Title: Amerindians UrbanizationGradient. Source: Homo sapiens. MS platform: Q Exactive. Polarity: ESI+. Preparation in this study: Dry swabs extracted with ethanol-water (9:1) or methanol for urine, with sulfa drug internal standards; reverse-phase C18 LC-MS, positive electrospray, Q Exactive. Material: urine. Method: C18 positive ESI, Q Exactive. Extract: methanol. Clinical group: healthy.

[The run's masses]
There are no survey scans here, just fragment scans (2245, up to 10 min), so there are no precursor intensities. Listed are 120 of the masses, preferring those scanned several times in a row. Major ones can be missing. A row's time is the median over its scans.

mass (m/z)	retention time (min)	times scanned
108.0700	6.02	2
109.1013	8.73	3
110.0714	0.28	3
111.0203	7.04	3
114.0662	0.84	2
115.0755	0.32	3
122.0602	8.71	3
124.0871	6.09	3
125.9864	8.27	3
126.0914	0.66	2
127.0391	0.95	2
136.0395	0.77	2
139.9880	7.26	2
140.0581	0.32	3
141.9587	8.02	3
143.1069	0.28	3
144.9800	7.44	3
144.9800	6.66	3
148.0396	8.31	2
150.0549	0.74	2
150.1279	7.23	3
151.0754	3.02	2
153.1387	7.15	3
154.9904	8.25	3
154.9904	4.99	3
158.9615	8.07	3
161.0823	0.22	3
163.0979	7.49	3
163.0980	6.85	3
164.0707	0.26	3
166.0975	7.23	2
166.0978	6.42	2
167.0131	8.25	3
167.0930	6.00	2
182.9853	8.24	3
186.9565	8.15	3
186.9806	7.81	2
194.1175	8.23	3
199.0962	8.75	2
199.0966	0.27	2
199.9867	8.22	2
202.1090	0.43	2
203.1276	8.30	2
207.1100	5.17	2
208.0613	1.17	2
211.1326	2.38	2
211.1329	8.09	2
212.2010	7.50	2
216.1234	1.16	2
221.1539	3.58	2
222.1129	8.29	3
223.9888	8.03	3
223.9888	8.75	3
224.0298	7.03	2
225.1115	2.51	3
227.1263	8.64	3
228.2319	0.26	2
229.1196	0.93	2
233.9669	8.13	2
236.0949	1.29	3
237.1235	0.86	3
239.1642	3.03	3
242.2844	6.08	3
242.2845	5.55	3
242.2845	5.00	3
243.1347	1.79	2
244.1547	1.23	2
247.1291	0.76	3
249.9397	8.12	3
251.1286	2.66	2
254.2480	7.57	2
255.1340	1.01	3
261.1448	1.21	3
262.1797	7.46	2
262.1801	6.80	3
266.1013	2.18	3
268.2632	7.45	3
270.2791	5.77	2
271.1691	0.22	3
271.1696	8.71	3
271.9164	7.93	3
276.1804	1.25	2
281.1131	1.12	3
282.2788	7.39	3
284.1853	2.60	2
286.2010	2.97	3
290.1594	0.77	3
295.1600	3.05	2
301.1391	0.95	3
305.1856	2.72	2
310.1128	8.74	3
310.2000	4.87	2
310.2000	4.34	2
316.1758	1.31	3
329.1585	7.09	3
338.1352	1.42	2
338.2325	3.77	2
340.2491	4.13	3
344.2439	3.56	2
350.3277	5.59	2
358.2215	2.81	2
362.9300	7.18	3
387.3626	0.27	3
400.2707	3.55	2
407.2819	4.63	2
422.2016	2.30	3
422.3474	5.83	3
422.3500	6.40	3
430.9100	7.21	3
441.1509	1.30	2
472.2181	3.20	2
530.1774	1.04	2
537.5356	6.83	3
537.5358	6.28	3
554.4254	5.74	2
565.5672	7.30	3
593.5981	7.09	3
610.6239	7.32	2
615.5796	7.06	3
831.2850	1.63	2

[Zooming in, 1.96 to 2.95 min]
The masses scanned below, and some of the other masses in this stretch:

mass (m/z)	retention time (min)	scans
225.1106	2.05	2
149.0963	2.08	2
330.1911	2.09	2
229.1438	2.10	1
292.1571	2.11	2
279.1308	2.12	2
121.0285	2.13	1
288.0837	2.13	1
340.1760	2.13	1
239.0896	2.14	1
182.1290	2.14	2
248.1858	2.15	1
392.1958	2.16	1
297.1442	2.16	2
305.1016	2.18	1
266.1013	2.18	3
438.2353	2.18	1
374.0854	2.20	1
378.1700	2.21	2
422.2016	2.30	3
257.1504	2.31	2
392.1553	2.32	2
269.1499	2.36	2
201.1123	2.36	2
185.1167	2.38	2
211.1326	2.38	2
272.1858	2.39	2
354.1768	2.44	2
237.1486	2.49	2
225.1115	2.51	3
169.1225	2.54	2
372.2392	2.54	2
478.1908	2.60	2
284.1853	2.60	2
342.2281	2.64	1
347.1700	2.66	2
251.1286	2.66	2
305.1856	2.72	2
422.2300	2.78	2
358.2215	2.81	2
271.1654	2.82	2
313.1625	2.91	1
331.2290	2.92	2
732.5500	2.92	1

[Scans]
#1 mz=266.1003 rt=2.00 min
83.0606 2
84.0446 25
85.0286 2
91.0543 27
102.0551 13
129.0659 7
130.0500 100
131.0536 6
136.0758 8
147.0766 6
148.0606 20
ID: Likely formula C13H15NO5 ([M+H]+, ion C13H16NO5+). (p = 0.78).
Annotated peaks: 148.0606 C5H10NO4+; 136.0758 C8H10NO+; 130.0500 C5H8NO3+; 102.0551 C4H8NO2+; 91.0543 C7H7+; 84.0446 C4H6NO+

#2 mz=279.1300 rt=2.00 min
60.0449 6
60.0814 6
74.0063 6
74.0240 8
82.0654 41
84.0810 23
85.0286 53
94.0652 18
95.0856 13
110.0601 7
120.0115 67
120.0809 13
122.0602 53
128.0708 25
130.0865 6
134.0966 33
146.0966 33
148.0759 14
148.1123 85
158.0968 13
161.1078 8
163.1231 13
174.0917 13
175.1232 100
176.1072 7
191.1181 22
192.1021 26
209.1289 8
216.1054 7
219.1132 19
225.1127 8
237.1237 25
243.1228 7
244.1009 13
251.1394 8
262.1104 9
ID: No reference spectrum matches. No confident formula. Small ions: 163.1231 C10H15N2+, 148.1123 C10H14N+, 134.0966 C9H12N+, 130.0865 C6H12NO2+, 120.0809 C8H10N+, 95.0856 C7H11+, 94.0652 C6H8N+, 85.0286 C4H5O2+, 84.0810 C5H10N+, 82.0654 C5H8N+, 74.0240 C2H4NO2+, 60.0814 C3H10N+, 60.0449 C2H6NO+. Possible markers: 85.0286 (the acylcarnitine marker), 84.0810 (lysine or pipecolate immonium).

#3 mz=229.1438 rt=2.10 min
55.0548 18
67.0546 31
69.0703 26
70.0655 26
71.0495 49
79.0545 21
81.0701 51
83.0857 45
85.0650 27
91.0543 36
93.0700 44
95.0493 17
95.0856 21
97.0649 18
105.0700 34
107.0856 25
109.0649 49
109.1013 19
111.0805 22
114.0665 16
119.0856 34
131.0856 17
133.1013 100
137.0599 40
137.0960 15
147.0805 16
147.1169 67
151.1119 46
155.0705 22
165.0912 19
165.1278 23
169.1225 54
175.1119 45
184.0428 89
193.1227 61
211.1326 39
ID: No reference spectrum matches. No confident formula. Mass differences fit 2 H2O to 193.1227, 3 H2O to 175.1119, C2H4O2 to 169.1225, C6H10O4 to 83.0857. Small ions: 165.1278 C11H17O+, 109.1013 C8H13+, 107.0856 C8H11+, 95.0856 C7H11+, 93.0700 C7H9+, 85.0650 C5H9O+, 83.0857 C6H11+, 81.0701 C6H9+, 79.0545 C6H7+, 71.0495 C4H7O+, 70.0655 C4H8N+, 69.0703 C5H9+, 67.0546 C5H7+, 55.0548 C4H7+. Possible markers: 70.0655 (proline immonium).

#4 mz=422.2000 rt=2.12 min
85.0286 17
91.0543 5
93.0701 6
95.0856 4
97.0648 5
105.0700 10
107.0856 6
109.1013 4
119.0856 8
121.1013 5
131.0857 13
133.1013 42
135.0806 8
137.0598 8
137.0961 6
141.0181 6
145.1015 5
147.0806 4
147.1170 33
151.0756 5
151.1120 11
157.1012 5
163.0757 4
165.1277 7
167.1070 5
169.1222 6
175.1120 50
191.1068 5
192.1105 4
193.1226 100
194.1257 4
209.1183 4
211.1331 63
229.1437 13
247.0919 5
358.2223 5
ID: Tentative composition C18H32NO10+. (p = 0.59).
Annotated peaks: 229.1437 C12H21O4+; 211.1331 C12H19O3+; 193.1226 C12H17O2+; 191.1068 C12H15O2+; 175.1120 C12H15O+; 169.1222 C10H17O2+; 167.1070 C10H15O2+; 165.1277 C11H17O+; 157.1012 C12H13+; 151.1120 C10H15O+; 151.0756 C9H11O2+; 147.1170 C11H15+; 145.1015 C11H13+; 141.0181 C6H5O4+; 137.0961 C9H13O+; 137.0598 C8H9O2+; 135.0806 C9H11O+; 133.1013 C10H13+; 131.0857 C10H11+; 121.1013 C9H13+; 119.0856 C9H11+; 107.0856 C8H11+; 105.0700 C8H9+; 97.0648 C6H9O+; 93.0701 C7H9+; 91.0543 C7H7+; 85.0286 C4H5O2+

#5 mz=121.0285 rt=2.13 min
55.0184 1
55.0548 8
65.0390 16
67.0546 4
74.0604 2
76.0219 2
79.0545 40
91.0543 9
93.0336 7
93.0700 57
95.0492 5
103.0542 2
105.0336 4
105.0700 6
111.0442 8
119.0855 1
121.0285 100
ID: Composition C7H5O2+; not identified further.

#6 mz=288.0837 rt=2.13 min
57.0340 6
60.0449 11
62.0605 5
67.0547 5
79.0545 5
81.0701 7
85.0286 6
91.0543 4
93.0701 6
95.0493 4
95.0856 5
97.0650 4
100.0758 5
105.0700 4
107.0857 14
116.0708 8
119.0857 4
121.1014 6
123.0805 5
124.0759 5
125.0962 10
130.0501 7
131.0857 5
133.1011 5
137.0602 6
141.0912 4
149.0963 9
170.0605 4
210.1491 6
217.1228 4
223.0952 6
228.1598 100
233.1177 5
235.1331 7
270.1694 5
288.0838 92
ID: Appears at about the same time as scan 1, and the two masses fit one molecule, C13H15NO5, as [M+H]+ there and [M+Na]+ here. Without that clue: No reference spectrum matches. No confident formula. Small ions: 131.0857 C10H11+, 130.0501 C5H8NO3+, 121.1014 C9H13+, 116.0708 C5H10NO2+, 107.0857 C8H11+, 95.0856 C7H11+, 93.0701 C7H9+, 85.0286 C4H5O2+, 81.0701 C6H9+, 62.0605 C2H8NO+, 60.0449 C2H6NO+, 57.0340 C3H5O+.

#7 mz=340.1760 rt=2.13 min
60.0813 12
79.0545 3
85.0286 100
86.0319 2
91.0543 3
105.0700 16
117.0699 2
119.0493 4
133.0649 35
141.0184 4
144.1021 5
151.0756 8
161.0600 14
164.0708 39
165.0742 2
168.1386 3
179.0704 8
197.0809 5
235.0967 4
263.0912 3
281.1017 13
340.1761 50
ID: A weak lead: CAR 10:4;O2, C17H25NO6, [M+H]+. (p = 0.53).
Annotated peaks: 340.1761 C17H26NO6+ (precursor); 281.1017 C14H17O6+; 235.0967 C13H15O4+; 197.0809 C10H13O4+; 179.0704 C10H11O3+; 164.0708 C9H10NO2+; 161.0600 C10H9O2+; 151.0756 C9H11O2+; 144.1021 C7H14NO2+; 141.0184 C6H5O4+; 133.0649 C9H9O+; 119.0493 C8H7O+; 105.0700 C8H9+; 85.0286 C4H5O2+; 60.0813 C3H10N+

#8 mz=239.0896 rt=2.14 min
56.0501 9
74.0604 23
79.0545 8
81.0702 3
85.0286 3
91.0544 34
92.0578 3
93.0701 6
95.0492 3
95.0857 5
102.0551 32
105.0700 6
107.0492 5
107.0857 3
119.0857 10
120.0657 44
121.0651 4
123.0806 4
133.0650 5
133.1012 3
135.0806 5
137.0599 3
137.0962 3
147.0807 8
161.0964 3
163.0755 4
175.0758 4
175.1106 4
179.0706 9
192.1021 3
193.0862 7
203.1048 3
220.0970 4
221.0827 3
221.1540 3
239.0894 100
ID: Tentative composition C10H16NaO5+. Another ion of the same compound would help confirm this.

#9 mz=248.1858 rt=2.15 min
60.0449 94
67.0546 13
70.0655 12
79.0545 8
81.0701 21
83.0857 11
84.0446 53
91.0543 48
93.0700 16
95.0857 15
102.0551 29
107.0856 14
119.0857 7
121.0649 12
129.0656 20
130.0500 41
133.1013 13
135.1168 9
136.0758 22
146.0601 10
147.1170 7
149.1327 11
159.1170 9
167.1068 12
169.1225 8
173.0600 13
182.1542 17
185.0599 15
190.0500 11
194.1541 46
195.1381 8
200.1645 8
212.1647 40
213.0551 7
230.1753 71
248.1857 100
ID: A weak lead: SPB 12:1;O4, C12H25NO4, [M+H]+. (p = 0.56).
Annotated peaks: 248.1857 C12H26NO4+ (precursor); 230.1753 C12H24NO3+; 212.1647 C12H22NO2+; 200.1645 C11H22NO2+; 195.1381 C12H19O2+; 194.1541 C12H20NO+; 182.1542 C11H20NO+; 169.1225 C10H17O2+; 167.1068 C10H15O2+; 159.1170 C12H15+; 149.1327 C11H17+; 147.1170 C11H15+; 136.0758 C8H10NO+; 135.1168 C10H15+; 133.1013 C10H13+; 130.0500 C5H8NO3+; 121.0649 C8H9O+; 119.0857 C9H11+; 107.0856 C8H11+; 102.0551 C4H8NO2+; 95.0857 C7H11+; 93.0700 C7H9+; 91.0543 C7H7+; 84.0446 C4H6NO+; 83.0857 C6H11+; 81.0701 C6H9+; 79.0545 C6H7+; 70.0655 C4H8N+; 67.0546 C5H7+; 60.0449 C2H6NO+

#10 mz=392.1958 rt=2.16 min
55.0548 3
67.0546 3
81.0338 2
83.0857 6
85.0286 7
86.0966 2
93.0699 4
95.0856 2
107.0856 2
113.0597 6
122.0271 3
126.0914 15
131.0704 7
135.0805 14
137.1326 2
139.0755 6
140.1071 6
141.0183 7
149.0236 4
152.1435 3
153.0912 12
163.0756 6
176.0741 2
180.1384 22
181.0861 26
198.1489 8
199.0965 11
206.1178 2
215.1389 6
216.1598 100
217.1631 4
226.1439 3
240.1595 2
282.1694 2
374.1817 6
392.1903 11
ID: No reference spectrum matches. Formula candidates: C23H26N3O3+ 0.20. Small ions: 85.0286 C4H5O2+, 83.0857 C6H11+.

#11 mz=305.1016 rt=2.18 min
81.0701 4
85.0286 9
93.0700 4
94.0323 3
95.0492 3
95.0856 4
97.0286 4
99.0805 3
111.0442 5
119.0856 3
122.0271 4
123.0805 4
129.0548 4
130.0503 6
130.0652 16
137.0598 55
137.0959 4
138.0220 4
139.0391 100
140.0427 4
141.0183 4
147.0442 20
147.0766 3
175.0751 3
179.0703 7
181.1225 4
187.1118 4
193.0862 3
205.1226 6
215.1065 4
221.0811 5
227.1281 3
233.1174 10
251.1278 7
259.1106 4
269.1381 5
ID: Tentatively Symplocosidin, COc1cc(C2Oc3cc(O)cc(O)c3CC2O)ccc1O or a related isomer (C16H16O6, [M+H]+). (p = 0.52). Likely class: Flavonoids.
Structure candidates for C16H16O6 [M+H]+, most likely first: Symplocosidin, COc1cc(C2Oc3cc(O)cc(O)c3CC2O)ccc1O, p=0.41; 4'-O-Methylcatechin, COc1ccc(C2Oc3cc(O)cc(O)c3CC2O)cc1O, p=0.10; Meciadanol, COC1Cc2c(O)cc(O)cc2OC1c1ccc(O)c(O)c1, p=0.04; other, p=0.45
Annotated peaks: 233.1174 C14H17O3+; 221.0811 C12H13O4+; 215.1065 C14H15O2+; 205.1226 C13H17O2+; 187.1118 C13H15O+; 179.0703 C10H11O3+; 147.0442 C9H7O2+; 139.0391 C7H7O3+; 137.0598 C8H9O2+; 111.0442 C6H7O2+; 95.0856 C7H11+; 85.0286 C4H5O2+

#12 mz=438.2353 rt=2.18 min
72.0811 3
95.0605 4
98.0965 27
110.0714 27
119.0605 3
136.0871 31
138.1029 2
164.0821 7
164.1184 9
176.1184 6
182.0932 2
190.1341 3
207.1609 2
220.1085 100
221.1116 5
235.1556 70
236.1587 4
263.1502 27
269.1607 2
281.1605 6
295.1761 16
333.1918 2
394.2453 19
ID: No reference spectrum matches. Formula candidates: C20H32N5O6+ 0.16. Mass differences fit CO2 to 394.2453, C8H13NO5 to 235.1556. Small ions: 136.0871 C7H10N3+, 110.0714 C5H8N3+, 98.0965 C6H12N+. Possible markers: 110.0714 (histidine immonium).

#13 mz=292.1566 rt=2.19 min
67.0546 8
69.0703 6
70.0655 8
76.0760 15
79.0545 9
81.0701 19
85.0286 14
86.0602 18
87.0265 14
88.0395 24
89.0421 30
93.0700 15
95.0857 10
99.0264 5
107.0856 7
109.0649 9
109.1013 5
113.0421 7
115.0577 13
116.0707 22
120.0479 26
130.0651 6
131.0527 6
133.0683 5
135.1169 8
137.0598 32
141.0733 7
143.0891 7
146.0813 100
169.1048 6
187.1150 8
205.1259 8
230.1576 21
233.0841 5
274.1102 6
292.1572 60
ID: Tentative composition C13H26NO4S+. (p = 0.72).
Annotated peaks: 292.1572 C13H26NO4S+ (precursor); 233.0841 C10H17O4S+; 230.1576 C12H24NOS+; 205.1259 C10H21O2S+; 187.1150 C10H19OS+; 169.1048 C10H17S+; 146.0813 C6H12NO3+; 143.0891 C8H15S+; 141.0733 C8H13S+; 137.0598 C8H9O2+; 135.1169 C10H15+; 133.0683 C6H13OS+; 131.0527 C6H11OS+; 130.0651 C9H8N+; 120.0479 C4H10NOS+; 116.0707 C5H10NO2+; 115.0577 C6H11S+; 113.0421 C6H9S+; 109.1013 C8H13+; 109.0649 C7H9O+; 107.0856 C8H11+; 99.0264 C5H7S+; 95.0857 C7H11+; 93.0700 C7H9+; 89.0421 C4H9S+; 88.0395 C3H6NO2+; 87.0265 C4H7S+; 86.0602 C4H8NO+; 85.0286 C4H5O2+; 81.0701 C6H9+; 79.0545 C6H7+; 76.0760 C3H10NO+; 70.0655 C4H8N+; 69.0703 C5H9+; 67.0546 C5H7+

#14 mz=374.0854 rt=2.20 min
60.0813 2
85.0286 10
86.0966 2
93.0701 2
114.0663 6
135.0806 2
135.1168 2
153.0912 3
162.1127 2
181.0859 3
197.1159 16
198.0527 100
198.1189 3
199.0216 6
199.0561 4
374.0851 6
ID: Likely formula C16H17NO8 ([M+Na]+, ion C16H17NNaO8+). Another ion of the same compound would help confirm this. (p = 0.72).
Annotated peaks: 374.0851 C16H17NNaO8+ (precursor); 199.0216 C6H8NaO6+; 198.0527 C10H9NNaO2+; 85.0286 C4H5O2+

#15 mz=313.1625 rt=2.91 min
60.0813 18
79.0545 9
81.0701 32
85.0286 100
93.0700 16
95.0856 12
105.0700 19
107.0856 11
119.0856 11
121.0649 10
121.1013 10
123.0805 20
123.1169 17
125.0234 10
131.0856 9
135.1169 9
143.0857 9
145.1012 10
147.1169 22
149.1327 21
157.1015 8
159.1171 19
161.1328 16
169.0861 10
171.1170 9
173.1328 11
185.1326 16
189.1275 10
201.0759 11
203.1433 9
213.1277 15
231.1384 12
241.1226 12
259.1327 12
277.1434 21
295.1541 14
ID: Likely formula C16H24O6 ([M+H]+, ion C16H25O6+). (p = 0.76).
Annotated peaks: 295.1541 C16H23O5+; 277.1434 C16H21O4+; 259.1327 C16H19O3+; 241.1226 C16H17O2+; 231.1384 C15H19O2+; 213.1277 C15H17O+; 203.1433 C14H19O+; 201.0759 C9H13O5+; 189.1275 C13H17O+; 185.1326 C14H17+; 173.1328 C13H17+; 171.1170 C13H15+; 169.0861 C9H13O3+; 161.1328 C12H17+; 159.1171 C12H15+; 157.1015 C12H13+; 149.1327 C11H17+; 147.1169 C11H15+; 145.1012 C11H13+; 143.0857 C11H11+; 135.1169 C10H15+; 131.0856 C10H11+; 125.0234 C6H5O3+; 123.1169 C9H15+; 123.0805 C8H11O+; 121.1013 C9H13+; 121.0649 C8H9O+; 119.0856 C9H11+; 107.0856 C8H11+; 105.0700 C8H9+; 95.0856 C7H11+; 93.0700 C7H9+; 85.0286 C4H5O2+; 81.0701 C6H9+; 79.0545 C6H7+

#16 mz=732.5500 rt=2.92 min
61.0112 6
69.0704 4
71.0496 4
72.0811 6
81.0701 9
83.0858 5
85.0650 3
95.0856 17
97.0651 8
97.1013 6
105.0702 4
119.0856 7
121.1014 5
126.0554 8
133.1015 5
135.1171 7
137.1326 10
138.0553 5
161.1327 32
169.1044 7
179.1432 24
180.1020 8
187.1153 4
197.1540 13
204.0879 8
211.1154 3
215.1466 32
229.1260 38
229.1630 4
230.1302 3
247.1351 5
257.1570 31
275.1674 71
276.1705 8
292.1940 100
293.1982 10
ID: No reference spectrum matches. No confident formula. Small ions: 161.1327 C12H17+, 138.0553 C7H8NO2+, 137.1326 C10H17+, 135.1171 C10H15+, 133.1015 C10H13+, 126.0554 C6H8NO2+, 119.0856 C9H11+, 97.1013 C7H13+, 97.0651 C6H9O+, 95.0856 C7H11+, 83.0858 C6H11+, 81.0701 C6H9+, 72.0811 C4H10N+.

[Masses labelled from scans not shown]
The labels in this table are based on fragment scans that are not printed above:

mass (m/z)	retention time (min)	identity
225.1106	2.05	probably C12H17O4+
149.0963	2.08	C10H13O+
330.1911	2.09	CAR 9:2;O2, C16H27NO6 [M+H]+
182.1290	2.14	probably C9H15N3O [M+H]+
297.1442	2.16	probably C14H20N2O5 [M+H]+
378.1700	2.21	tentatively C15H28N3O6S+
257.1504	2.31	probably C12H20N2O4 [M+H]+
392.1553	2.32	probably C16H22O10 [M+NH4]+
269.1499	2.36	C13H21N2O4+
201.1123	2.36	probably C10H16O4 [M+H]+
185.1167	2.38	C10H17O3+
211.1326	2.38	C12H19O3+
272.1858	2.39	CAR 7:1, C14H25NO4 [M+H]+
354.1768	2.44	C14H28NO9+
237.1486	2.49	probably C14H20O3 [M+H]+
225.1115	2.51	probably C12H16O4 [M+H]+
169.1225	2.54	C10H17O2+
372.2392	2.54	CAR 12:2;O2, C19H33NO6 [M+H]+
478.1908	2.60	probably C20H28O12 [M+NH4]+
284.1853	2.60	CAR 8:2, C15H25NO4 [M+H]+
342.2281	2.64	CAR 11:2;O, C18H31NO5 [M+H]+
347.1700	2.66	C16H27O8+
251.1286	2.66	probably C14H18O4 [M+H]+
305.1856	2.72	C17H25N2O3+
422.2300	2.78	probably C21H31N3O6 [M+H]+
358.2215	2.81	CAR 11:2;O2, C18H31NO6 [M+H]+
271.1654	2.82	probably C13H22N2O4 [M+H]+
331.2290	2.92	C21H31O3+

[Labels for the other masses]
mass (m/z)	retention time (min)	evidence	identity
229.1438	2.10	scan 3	unknown
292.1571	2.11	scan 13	tentatively C13H26NO4S+
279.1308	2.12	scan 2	unknown
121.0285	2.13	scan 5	probably C7H5O2+
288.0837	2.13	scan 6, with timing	probably [M+Na]+ of the molecule that gives 266.1013 (C13H15NO5)
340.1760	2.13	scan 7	tentatively CAR 10:4;O2, C17H25NO6 [M+H]+
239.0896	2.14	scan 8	tentatively C10H16NaO5+
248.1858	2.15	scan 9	tentatively SPB 12:1;O4, C12H25NO4 [M+H]+
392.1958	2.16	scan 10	unknown
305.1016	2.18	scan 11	tentatively Symplocosidin or an isomer, C16H16O6 [M+H]+
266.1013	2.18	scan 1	probably C13H15NO5 [M+H]+
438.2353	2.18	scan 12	unknown
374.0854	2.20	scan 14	probably C16H17NO8 [M+Na]+
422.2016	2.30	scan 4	tentatively C18H32NO10+
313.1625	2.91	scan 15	probably C16H24O6 [M+H]+
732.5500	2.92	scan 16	unknown

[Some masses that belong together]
- At 2.18 min, 2 masses probably come from one molecule, C13H15NO5: 266.1013 [M+H]+ and 288.0837 [M+Na]+.